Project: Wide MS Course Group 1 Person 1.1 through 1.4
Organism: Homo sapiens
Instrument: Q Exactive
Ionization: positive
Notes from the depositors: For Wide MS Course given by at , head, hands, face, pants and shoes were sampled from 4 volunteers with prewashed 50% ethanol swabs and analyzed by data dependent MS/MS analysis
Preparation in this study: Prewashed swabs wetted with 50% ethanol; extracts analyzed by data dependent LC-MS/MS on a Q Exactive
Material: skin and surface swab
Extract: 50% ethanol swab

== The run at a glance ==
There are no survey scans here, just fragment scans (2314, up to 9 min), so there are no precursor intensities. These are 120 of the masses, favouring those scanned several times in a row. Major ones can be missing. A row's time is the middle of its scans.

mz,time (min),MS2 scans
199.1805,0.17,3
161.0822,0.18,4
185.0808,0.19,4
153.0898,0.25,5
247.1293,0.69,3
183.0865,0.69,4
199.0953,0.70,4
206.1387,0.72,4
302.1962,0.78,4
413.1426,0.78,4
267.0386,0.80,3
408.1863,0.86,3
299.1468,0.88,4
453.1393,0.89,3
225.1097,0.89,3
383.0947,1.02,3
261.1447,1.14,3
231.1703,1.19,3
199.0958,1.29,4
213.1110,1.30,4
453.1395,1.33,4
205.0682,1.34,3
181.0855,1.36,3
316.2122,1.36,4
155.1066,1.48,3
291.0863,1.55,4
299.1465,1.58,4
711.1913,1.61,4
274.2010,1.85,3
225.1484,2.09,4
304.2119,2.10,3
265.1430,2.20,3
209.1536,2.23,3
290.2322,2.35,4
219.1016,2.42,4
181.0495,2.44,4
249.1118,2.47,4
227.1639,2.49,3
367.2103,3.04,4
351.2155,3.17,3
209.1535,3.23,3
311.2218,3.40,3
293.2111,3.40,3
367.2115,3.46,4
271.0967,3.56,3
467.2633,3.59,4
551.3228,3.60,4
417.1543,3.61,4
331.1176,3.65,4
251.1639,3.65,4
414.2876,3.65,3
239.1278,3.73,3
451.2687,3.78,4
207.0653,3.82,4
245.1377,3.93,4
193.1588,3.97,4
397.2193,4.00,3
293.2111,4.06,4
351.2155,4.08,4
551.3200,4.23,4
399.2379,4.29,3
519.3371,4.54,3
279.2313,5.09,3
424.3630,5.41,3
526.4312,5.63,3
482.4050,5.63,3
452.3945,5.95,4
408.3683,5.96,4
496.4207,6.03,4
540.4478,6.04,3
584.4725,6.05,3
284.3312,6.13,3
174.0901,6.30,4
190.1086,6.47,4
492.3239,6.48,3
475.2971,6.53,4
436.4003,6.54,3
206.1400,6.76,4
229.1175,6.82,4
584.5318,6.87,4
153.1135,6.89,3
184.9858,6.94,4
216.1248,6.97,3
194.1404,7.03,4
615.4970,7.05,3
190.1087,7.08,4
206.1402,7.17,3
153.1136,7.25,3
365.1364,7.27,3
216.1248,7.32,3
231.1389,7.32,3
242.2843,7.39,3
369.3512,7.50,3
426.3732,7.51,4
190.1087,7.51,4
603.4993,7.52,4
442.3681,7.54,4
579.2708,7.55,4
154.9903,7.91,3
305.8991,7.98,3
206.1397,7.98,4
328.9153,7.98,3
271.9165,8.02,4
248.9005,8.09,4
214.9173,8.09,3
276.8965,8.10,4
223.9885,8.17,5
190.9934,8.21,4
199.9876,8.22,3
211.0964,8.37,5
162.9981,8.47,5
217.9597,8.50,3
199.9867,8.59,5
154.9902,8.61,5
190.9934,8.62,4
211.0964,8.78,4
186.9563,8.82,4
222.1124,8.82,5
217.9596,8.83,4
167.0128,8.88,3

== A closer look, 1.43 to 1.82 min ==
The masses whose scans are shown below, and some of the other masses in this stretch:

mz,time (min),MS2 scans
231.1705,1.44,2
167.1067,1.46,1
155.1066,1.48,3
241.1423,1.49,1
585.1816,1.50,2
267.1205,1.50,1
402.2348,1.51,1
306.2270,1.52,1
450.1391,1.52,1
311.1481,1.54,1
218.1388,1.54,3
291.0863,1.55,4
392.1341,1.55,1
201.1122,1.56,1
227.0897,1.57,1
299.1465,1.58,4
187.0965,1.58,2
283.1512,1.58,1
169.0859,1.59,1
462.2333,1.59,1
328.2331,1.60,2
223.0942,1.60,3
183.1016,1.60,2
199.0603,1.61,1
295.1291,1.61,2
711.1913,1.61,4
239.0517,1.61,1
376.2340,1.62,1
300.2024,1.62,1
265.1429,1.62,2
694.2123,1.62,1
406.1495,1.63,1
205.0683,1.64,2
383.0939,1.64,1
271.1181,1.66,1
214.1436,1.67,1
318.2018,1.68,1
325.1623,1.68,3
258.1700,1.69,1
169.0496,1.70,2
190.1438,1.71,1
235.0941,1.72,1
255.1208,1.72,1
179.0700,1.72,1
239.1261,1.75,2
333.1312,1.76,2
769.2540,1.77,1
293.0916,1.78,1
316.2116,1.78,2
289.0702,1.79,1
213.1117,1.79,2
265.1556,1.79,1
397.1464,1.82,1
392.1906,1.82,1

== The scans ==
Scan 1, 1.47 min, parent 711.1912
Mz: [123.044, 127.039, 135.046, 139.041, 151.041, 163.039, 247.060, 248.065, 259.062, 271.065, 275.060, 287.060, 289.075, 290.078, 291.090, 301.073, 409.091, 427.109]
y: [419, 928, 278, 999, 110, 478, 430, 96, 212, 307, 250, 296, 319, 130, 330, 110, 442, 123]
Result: Ion C35H35O16+, likely [M+H]+ of C35H34O16; structure open.
Assigned peaks: 123.044 = C7H7O2+; 127.039 = C6H7O3+; 163.039 = C9H7O3+; 247.060 = C13H11O5+; 271.065 = C8H15O10+; 287.060 = C8H15O11+; 409.091 = C22H17O8+; 427.109 = C15H23O14+
Possible structures for C35H34O16 [M+H]+ (probability): Oc1cc(O)c2c(c1)OC(c1ccc(O)c(O)c1)C(OC1OCC(O)C(O)C1O)C2c1c(O)cc(O)c2c1OC(c1ccc(O)c(O)c1)C(O)C2 (in silico), p=16%; Oc1cc(O)c2c(c1)OC(c1ccc(O)c(O)c1)C(O)C2c1c(OC2OCC(O)C(O)C2O)cc(O)c2c1OC(c1ccc(O)c(O)c1)C(O)C2, p=6%; none of these, p=78%

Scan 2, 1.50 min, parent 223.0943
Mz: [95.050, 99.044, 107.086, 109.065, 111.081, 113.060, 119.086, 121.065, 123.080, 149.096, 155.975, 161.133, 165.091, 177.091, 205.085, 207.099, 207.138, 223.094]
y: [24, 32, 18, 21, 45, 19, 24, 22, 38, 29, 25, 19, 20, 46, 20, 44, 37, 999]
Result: Best ion formula, uncertain: C10H16NaO4+.

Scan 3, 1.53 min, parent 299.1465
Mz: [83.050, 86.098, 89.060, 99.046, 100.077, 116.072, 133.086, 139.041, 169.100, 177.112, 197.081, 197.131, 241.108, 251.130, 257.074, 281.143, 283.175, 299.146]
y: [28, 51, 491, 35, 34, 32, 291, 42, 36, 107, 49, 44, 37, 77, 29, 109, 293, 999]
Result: Low-mass fragments fit 133.086 C6H13O3+, 89.060 C4H9O2+.

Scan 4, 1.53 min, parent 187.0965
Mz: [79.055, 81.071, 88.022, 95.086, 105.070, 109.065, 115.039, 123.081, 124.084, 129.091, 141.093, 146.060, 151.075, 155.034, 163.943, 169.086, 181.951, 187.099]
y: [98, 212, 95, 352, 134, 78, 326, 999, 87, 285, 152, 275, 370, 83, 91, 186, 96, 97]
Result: Composition C9H15O4+; not identified further.
Assigned peaks: 79.055 = C6H7+ (C3H8O4 lost); 81.071 = C6H9+ (C3H6O4 lost); 95.086 = C7H11+ (C2H4O4 lost); 105.070 = C8H9+; 109.065 = C7H9O+ (C2H6O3 lost); 115.039 = C5H7O3+ (C4H8O lost); 123.081 = C8H11O+ (CH2O2 + H2O lost); 129.091 = C7H13O2+ (C2H2O2 lost); 151.075 = C9H11O2+ (2 H2O lost); 169.086 = C9H13O3+ (H2O lost)

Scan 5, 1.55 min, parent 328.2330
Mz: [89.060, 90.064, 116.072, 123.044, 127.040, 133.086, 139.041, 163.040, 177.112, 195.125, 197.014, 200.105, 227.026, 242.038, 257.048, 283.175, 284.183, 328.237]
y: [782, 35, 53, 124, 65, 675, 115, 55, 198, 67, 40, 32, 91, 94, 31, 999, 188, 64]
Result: [M+NH4]+ of C14H30O7; best candidate, uncertain: CCOCCOCCOCCOCCOCCOCCO. Class: Organooxygen compounds.
Assigned peaks: 89.060 = C4H9O2+; 123.044 = C7H7O2+; 133.086 = C6H13O3+; 177.112 = C8H17O4+; 283.175 = C12H27O7+ (C2H7N lost); 328.237 = precursor
Possible structures for C14H30O7 [M+NH4]+ (probability): CCOCCOCCOCCOCCOCCOCCO, p=59%; none of these, p=41%

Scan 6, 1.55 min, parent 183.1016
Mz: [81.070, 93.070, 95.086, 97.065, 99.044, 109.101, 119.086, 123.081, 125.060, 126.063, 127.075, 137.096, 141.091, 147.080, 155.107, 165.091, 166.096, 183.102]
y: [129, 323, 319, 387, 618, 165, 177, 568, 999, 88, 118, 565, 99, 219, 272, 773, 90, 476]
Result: Composition C10H15O3+; not identified further.
Assigned peaks: 81.070 = C6H9+ (C4H6O3 lost); 93.070 = C7H9+ (C3H6O3 lost); 95.086 = C7H11+ (C3H4O3 lost); 97.065 = C6H9O+ (C4H6O2 lost); 99.044 = C5H7O2+ (C5H8O lost); 109.101 = C8H13+ (C2H2O3 lost); 119.086 = C9H11+ (CH2O2 + H2O lost); 123.081 = C8H11O+ (C2H4O2 lost); 125.060 = C7H9O2+ (C3H6O lost); 127.075 = C7H11O2+ (C3H4O lost); 137.096 = C9H13O+ (CH2O2 lost); 141.091 = C8H13O2+ (C2H2O lost); 147.080 = C10H11O+ (2 H2O lost); 155.107 = C9H15O2+ (CO lost); 165.091 = C10H13O2+ (H2O lost); 183.102 = precursor

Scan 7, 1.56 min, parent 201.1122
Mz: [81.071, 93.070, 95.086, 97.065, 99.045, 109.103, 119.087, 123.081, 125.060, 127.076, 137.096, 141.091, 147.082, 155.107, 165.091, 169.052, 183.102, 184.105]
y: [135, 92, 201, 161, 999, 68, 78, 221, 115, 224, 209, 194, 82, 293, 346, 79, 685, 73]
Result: Ion C10H17O4+, likely [M+H]+ of C10H16O4; structure open.
Assigned peaks: 81.071 = C6H9+ (C4H8O4 lost); 93.070 = C7H9+ (C3H8O4 lost); 95.086 = C7H11+ (C3H6O4 lost); 97.065 = C6H9O+ (C4H8O3 lost); 99.045 = C5H7O2+ (C5H10O2 lost); 123.081 = C8H11O+ (C2H6O3 lost); 125.060 = C7H9O2+ (C3H8O2 lost); 127.076 = C7H11O2+ (C3H6O2 lost); 137.096 = C9H13O+ (CH2O2 + H2O lost); 141.091 = C8H13O2+ (C2H4O2 lost); 155.107 = C9H15O2+ (CH2O2 lost); 165.091 = C10H13O2+ (2 H2O lost); 183.102 = C10H15O3+ (H2O lost)
Possible structures for C10H16O4 [M+H]+ (probability): 6,9-dioxo-decanoic acid, CC(=O)CCC(=O)CCCCC(=O)O, p=31%; none of these, p=69%

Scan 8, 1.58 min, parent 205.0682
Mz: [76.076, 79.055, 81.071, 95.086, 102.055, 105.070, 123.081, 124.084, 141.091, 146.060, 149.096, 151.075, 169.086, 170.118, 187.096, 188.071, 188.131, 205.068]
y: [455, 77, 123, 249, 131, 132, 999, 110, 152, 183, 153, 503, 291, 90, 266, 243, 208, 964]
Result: Low-mass fragments fit 105.070 C8H9+, 102.055 C4H8NO2+, 81.071 C6H9+, 79.055 C6H7+.

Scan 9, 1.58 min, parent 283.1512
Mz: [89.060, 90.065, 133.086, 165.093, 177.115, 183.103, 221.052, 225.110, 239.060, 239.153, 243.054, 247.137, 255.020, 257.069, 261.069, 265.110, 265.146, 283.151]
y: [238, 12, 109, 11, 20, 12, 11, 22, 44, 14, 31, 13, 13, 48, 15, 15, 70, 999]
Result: Best ion formula, uncertain: C13H24NaO5+. This scan alone may not settle the call.
Assigned peaks: 89.060 = C4H9O2+ (C9H15NaO3 lost); 133.086 = C6H13O3+ (C7H11NaO2 lost); 225.110 = C10H18NaO4+ (C3H6O lost); 283.151 = precursor

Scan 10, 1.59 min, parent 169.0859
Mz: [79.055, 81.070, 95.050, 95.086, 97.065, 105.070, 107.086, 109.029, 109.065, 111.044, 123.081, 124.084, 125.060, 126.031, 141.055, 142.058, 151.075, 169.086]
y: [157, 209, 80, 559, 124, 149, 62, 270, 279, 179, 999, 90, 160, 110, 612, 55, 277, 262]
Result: Composition C9H13O3+; not identified further.
Assigned peaks: 79.055 = C6H7+ (C3H6O3 lost); 81.070 = C6H9+ (C3H4O3 lost); 95.050 = C6H7O+ (C3H6O2 lost); 95.086 = C7H11+ (C2H2O3 lost); 97.065 = C6H9O+ (C3H4O2 lost); 105.070 = C8H9+ (CH2O2 + H2O lost); 107.086 = C8H11+ (CH2O3 lost); 109.029 = C6H5O2+ (C3H8O lost); 109.065 = C7H9O+ (C2H4O2 lost); 111.044 = C6H7O2+ (C3H6O lost); 123.081 = C8H11O+ (CH2O2 lost); 125.060 = C7H9O2+ (C2H4O lost); 126.031 = C6H6O3+•; 141.055 = C7H9O3+ (C2H4 lost); 151.075 = C9H11O2+ (H2O lost); 169.086 = precursor

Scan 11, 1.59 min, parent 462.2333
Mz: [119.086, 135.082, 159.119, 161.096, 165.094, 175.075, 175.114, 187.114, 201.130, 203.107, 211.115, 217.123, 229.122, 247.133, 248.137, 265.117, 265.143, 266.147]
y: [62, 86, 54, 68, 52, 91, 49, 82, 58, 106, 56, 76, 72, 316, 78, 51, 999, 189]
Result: Ion C21H36NO10+, likely [M+NH4]+ of C21H32O10; structure open.
Assigned peaks: 119.086 = C9H11+; 161.096 = C11H13O+; 175.075 = C11H11O2+; 203.107 = C13H15O2+; 217.123 = C14H17O2+; 229.122 = C15H17O2+; 247.133 = C15H19O3+; 265.143 = C15H21O4+ (C6H15NO6 lost)
Possible structures for C21H32O10 [M+NH4]+ (probability): dihydrophaseic acid 4-O-glucoside, CC(C=CC1(O)C2(C)COC1(C)CC(OC1OC(CO)C(O)C(O)C1O)C2)=CC(=O)O, p=28%; CC1C2(OC3OC(CO)C(O)C(O)C3O)CC34CC(=O)OC3(CC(O)C4C)C1(C)CO2, p=5%; none of these, p=67%

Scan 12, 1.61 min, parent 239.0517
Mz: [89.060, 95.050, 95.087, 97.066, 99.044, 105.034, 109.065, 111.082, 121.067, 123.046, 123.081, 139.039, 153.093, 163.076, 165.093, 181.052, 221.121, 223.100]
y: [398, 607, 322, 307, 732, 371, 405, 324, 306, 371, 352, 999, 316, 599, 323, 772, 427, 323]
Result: Low-mass fragments fit 139.039 C7H7O3+, 109.065 C7H9O+, 99.044 C5H7O2+, 95.050 C6H7O+, 89.060 C4H9O2+.

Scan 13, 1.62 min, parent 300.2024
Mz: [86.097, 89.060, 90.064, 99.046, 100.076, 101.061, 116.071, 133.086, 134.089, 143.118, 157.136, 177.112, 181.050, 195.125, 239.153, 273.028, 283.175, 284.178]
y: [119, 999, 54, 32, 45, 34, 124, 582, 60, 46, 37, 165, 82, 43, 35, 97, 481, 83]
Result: Likely Hexaethylene glycol, OCCOCCOCCOCCOCCOCCO (C12H26O7, [M+NH4]+). Class: Organooxygen compounds.
Assigned peaks: 89.060 = C4H9O2+; 133.086 = C6H13O3+; 283.175 = C12H27O7+ (NH3 lost)
Possible structures for C12H26O7 [M+NH4]+ (probability): Hexaethylene glycol, OCCOCCOCCOCCOCCOCCO, p=90%; none of these, p=10%

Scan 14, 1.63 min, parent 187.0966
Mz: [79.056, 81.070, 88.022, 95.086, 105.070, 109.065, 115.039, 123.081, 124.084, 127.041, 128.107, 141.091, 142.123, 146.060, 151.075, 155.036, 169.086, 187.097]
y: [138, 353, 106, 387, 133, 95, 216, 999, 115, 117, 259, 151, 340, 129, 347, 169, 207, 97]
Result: Ion C9H15O4+, likely [M+H]+ of C9H14O4; structure open.
Assigned peaks: 81.070 = C6H9+ (C3H6O4 lost); 95.086 = C7H11+ (C2H4O4 lost); 105.070 = C8H9+; 109.065 = C7H9O+ (C2H6O3 lost); 115.039 = C5H7O3+ (C4H8O lost); 123.081 = C8H11O+ (CH2O2 + H2O lost); 141.091 = C8H13O2+ (CH2O2 lost); 151.075 = C9H11O2+ (2 H2O lost); 169.086 = C9H13O3+ (H2O lost); 187.097 = precursor

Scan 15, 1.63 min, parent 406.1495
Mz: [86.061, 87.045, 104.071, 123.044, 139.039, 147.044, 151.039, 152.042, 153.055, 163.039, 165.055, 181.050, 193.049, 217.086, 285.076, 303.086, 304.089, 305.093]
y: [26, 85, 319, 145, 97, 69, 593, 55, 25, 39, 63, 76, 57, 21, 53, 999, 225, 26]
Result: Ion C20H24NO8+, likely [M+H]+ of C20H23NO8; structure open.
Assigned peaks: 87.045 = C4H7O2+; 104.071 = C4H10NO2+; 123.044 = C7H7O2+; 139.039 = C7H7O3+; 147.044 = C9H7O2+; 151.039 = C8H7O3+; 165.055 = C9H9O3+; 181.050 = C9H9O4+; 193.049 = C10H9O4+; 285.076 = C16H13O5+ (C4H11NO3 lost); 303.086 = C16H15O6+ (C4H9NO2 lost)
Possible structures for C20H23NO8 [M+H]+ (probability): O=C(O)CCCNCc1c(O)cc(O)c2c1OC(c1ccc(O)c(O)c1)C(O)C2 (in silico), p=20%; none of these, p=80%

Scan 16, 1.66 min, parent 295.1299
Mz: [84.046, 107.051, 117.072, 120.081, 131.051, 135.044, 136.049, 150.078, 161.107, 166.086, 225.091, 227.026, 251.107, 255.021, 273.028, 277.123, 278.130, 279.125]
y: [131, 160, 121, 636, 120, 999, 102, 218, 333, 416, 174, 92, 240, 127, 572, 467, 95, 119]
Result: Low-mass fragments fit 161.107 C10H13N2+, 150.078 C6H8N5+, 120.081 C8H10N+.

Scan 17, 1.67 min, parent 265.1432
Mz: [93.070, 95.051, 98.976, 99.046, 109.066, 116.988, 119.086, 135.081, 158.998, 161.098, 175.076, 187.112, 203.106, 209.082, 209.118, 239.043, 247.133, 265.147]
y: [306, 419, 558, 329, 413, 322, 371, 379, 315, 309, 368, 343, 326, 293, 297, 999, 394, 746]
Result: Precursor loses H2O to 247.133, C4H8 to 209.082, C6H10O4 to 119.086. Low-mass fragments fit 135.081 C9H11O+, 119.086 C9H11+, 93.070 C7H9+.

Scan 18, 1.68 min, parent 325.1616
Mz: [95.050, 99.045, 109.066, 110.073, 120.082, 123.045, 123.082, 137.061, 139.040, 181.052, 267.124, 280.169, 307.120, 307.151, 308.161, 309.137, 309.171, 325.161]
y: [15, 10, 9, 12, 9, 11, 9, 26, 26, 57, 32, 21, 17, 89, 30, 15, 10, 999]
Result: Ion C15H26NaO6+, likely [M+Na]+ of C15H26O6; structure open.

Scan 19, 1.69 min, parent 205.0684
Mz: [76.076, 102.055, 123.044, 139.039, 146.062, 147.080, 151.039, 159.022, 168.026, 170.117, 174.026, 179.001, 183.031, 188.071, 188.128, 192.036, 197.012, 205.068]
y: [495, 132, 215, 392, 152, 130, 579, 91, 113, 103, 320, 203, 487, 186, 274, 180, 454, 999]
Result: Precursor loses CH5N to 174.026. Low-mass fragments fit 102.055 C4H8NO2+.

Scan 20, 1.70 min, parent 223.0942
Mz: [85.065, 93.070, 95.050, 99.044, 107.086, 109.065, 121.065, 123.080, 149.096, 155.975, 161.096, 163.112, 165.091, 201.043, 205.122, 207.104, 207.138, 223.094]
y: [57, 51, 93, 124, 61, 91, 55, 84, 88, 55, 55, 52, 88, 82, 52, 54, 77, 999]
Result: Elutes with scan 7, and together they fit one molecule, C10H16O4, as [M+H]+ there and [M+Na]+ here. The ion is then C10H16NaO4+.
Assigned peaks: 85.065 = C5H9O+ (C5H7NaO3 lost); 93.070 = C7H9+ (C3H7NaO4 lost); 95.050 = C6H7O+ (C4H9NaO3 lost); 99.044 = C5H7O2+ (C5H9NaO2 lost); 107.086 = C8H11+ (C2H5NaO4 lost); 109.065 = C7H9O+ (C3H7NaO3 lost); 121.065 = C8H9O+; 123.080 = C8H11O+ (C2H5NaO3 lost); 149.096 = C10H13O+; 165.091 = C10H13O2+; 223.094 = precursor

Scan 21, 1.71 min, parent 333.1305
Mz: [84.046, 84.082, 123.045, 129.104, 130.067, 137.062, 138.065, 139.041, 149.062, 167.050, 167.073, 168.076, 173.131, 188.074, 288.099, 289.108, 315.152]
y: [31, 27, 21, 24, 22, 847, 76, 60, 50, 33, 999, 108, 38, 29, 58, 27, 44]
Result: Composition C16H22NaO6+; not identified further. This ion alone may not settle the call. Some main peaks are unassigned, so the spectrum may be mixed.

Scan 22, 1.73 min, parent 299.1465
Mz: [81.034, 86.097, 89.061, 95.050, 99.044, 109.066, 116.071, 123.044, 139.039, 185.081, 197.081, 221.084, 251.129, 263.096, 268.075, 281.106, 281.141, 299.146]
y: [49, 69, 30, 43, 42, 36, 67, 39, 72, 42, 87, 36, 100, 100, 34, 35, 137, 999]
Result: Low-mass fragments fit 116.071 C5H10NO2+, 99.044 C5H7O2+, 95.050 C6H7O+, 86.097 C5H12N+, 81.034 C5H5O+.

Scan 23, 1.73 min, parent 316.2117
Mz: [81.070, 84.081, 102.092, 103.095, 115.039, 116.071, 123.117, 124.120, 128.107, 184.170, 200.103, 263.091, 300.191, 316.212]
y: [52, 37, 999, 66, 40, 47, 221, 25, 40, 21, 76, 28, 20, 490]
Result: Ion C16H30NO5+, likely [M+H]+ of C16H29NO5; structure open.
Assigned peaks: 81.070 = C6H9+; 102.092 = C5H12NO+; 116.071 = C5H10NO2+; 123.117 = C9H15+ (C7H15NO5 lost); 316.212 = precursor
Possible structures for C16H29NO5 [M+H]+ (probability): COC(=O)CCC(=O)OCCN1C(C)(C)CC(O)CC1(C)C, p=13%; none of these, p=87%

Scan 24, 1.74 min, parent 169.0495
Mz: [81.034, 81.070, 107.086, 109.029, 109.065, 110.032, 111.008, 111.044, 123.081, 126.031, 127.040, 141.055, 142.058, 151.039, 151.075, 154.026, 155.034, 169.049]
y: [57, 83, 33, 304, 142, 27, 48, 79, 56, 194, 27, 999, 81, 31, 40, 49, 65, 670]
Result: Composition C8H9O4+; not identified further.
Assigned peaks: 81.034 = C5H5O+ (C3H4O3 lost); 81.070 = C6H9+ (C2O4 lost); 109.029 = C6H5O2+ (C2H4O2 lost); 111.008 = C5H3O3+ (C3H6O lost); 111.044 = C6H7O2+ (C2H2O2 lost); 126.031 = C6H6O3+•; 141.055 = C7H9O3+ (CO lost); 155.034 = C7H7O4+ (CH2 lost); 169.049 = precursor

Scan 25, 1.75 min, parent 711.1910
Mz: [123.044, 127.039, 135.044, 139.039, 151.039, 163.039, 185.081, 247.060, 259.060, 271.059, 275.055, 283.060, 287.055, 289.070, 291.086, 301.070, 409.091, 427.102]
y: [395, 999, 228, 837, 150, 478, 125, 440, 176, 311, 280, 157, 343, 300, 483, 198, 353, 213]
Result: Ion C35H35O16+, likely [M+H]+ of C35H34O16; structure open. Class: Flavonoids.
Assigned peaks: 123.044 = C7H7O2+; 127.039 = C6H7O3+; 135.044 = C8H7O2+; 139.039 = C7H7O3+; 151.039 = C8H7O3+; 163.039 = C9H7O3+; 185.081 = C9H13O4+; 247.060 = C13H11O5+; 259.060 = C14H11O5+; 271.059 = C15H11O5+; 275.055 = C14H11O6+; 283.060 = C16H11O5+; 287.055 = C15H11O6+; 289.070 = C15H13O6+; 291.086 = C15H15O6+; 301.070 = C16H13O6+; 409.091 = C22H17O8+; 427.102 = C22H19O9+
Possible structures for C35H34O16 [M+H]+ (probability): Oc1cc(O)c2c(c1)OC(c1ccc(O)c(O)c1)C(OC1OCC(O)C(O)C1O)C2c1c(O)cc(O)c2c1OC(c1ccc(O)c(O)c1)C(O)C2 (in silico), p=16%; Oc1cc(O)c2c(c1)OC(c1ccc(O)c(O)c1)C(O)C2c1c(OC2OCC(O)C(O)C2O)cc(O)c2c1OC(c1ccc(O)c(O)c1)C(O)C2, p=6%; none of these, p=78%

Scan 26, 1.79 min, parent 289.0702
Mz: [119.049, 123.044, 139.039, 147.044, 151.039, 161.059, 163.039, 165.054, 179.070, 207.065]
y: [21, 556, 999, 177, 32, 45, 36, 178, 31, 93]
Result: Composition C15H13O6+; not identified further.
Assigned peaks: 123.044 = C7H7O2+ (C8H6O4 lost); 139.039 = C7H7O3+ (C8H6O3 lost); 147.044 = C9H7O2+ (C6H6O4 lost); 161.059 = C10H9O2+ (C5H4O4 lost); 165.054 = C9H9O3+ (C6H4O3 lost); 207.065 = C11H11O4+ (C4H2O2 lost)

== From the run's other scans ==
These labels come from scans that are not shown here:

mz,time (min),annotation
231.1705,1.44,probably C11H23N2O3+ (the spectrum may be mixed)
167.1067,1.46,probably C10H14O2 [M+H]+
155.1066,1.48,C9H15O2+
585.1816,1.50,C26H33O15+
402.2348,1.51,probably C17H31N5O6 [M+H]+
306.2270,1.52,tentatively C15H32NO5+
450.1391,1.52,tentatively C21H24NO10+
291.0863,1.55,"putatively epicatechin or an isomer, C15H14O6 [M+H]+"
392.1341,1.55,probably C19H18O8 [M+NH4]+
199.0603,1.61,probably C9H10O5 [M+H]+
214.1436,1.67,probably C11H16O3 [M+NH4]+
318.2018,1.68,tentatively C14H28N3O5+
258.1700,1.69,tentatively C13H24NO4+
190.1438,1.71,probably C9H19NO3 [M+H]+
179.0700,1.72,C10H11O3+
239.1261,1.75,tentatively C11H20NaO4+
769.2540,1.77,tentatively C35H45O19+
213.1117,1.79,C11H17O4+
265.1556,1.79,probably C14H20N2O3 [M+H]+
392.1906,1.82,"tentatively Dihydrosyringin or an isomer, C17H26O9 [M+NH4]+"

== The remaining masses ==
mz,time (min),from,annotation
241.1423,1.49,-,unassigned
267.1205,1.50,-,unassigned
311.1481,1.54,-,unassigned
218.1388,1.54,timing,probably [M+NH4]+ of the molecule that gives 201.1122 (C10H16O4)
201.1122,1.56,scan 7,probably C10H16O4 [M+H]+
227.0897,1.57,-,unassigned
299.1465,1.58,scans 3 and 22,unassigned
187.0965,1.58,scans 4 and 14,probably C9H14O4 [M+H]+
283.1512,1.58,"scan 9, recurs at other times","tentatively C13H24NaO5+ (perhaps background, or a peak's tail)"
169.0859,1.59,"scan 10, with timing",probably [M+H-H2O]+ of the molecule that gives 187.0965 (C9H14O4)
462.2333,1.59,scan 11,probably C21H32O10 [M+NH4]+
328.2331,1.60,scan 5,"tentatively CCOCCOCCOCCOCCOCCOCCO, C14H30O7 [M+NH4]+, usually a lab contaminant"
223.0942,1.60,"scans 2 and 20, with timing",probably [M+Na]+ of the molecule that gives 201.1122 (C10H16O4)
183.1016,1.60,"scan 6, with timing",probably [M+H-H2O]+ of the molecule that gives 201.1122 (C10H16O4)
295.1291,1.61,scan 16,unassigned
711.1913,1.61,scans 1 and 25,probably C35H34O16 [M+H]+
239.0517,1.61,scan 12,unassigned
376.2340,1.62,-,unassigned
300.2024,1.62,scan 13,"likely Hexaethylene glycol, C12H26O7 [M+NH4]+, usually a lab contaminant"
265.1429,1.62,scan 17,unassigned
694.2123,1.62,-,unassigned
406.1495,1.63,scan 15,probably C20H23NO8 [M+H]+
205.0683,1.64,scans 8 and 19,unassigned
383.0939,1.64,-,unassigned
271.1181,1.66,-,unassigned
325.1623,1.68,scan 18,probably C15H26O6 [M+Na]+
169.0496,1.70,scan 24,C8H9O4+
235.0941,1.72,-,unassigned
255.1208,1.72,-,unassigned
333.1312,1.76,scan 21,probably C16H22NaO6+ (the spectrum may be mixed)
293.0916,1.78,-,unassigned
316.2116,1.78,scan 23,probably C16H29NO5 [M+H]+
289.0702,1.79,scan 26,C15H13O6+
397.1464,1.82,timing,probably [M+Na]+ of the molecule that gives 392.1906 (tentatively Dihydrosyringin or an isomer)

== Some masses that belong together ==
- At 1.56 min, 4 masses probably come from one molecule, C10H16O4: 201.1122 [M+H]+, 223.0942 [M+Na]+, 218.1388 [M+NH4]+ and 183.1016 [M+H-H2O]+.
- At 1.58 min, 2 masses probably come from one molecule, C9H14O4: 187.0965 [M+H]+ and 169.0859 [M+H-H2O]+.
- At 1.82 min, 2 masses probably come from one molecule, tentatively Dihydrosyringin or an isomer (C17H26O9): 392.1906 [M+NH4]+ and 397.1464 [M+Na]+.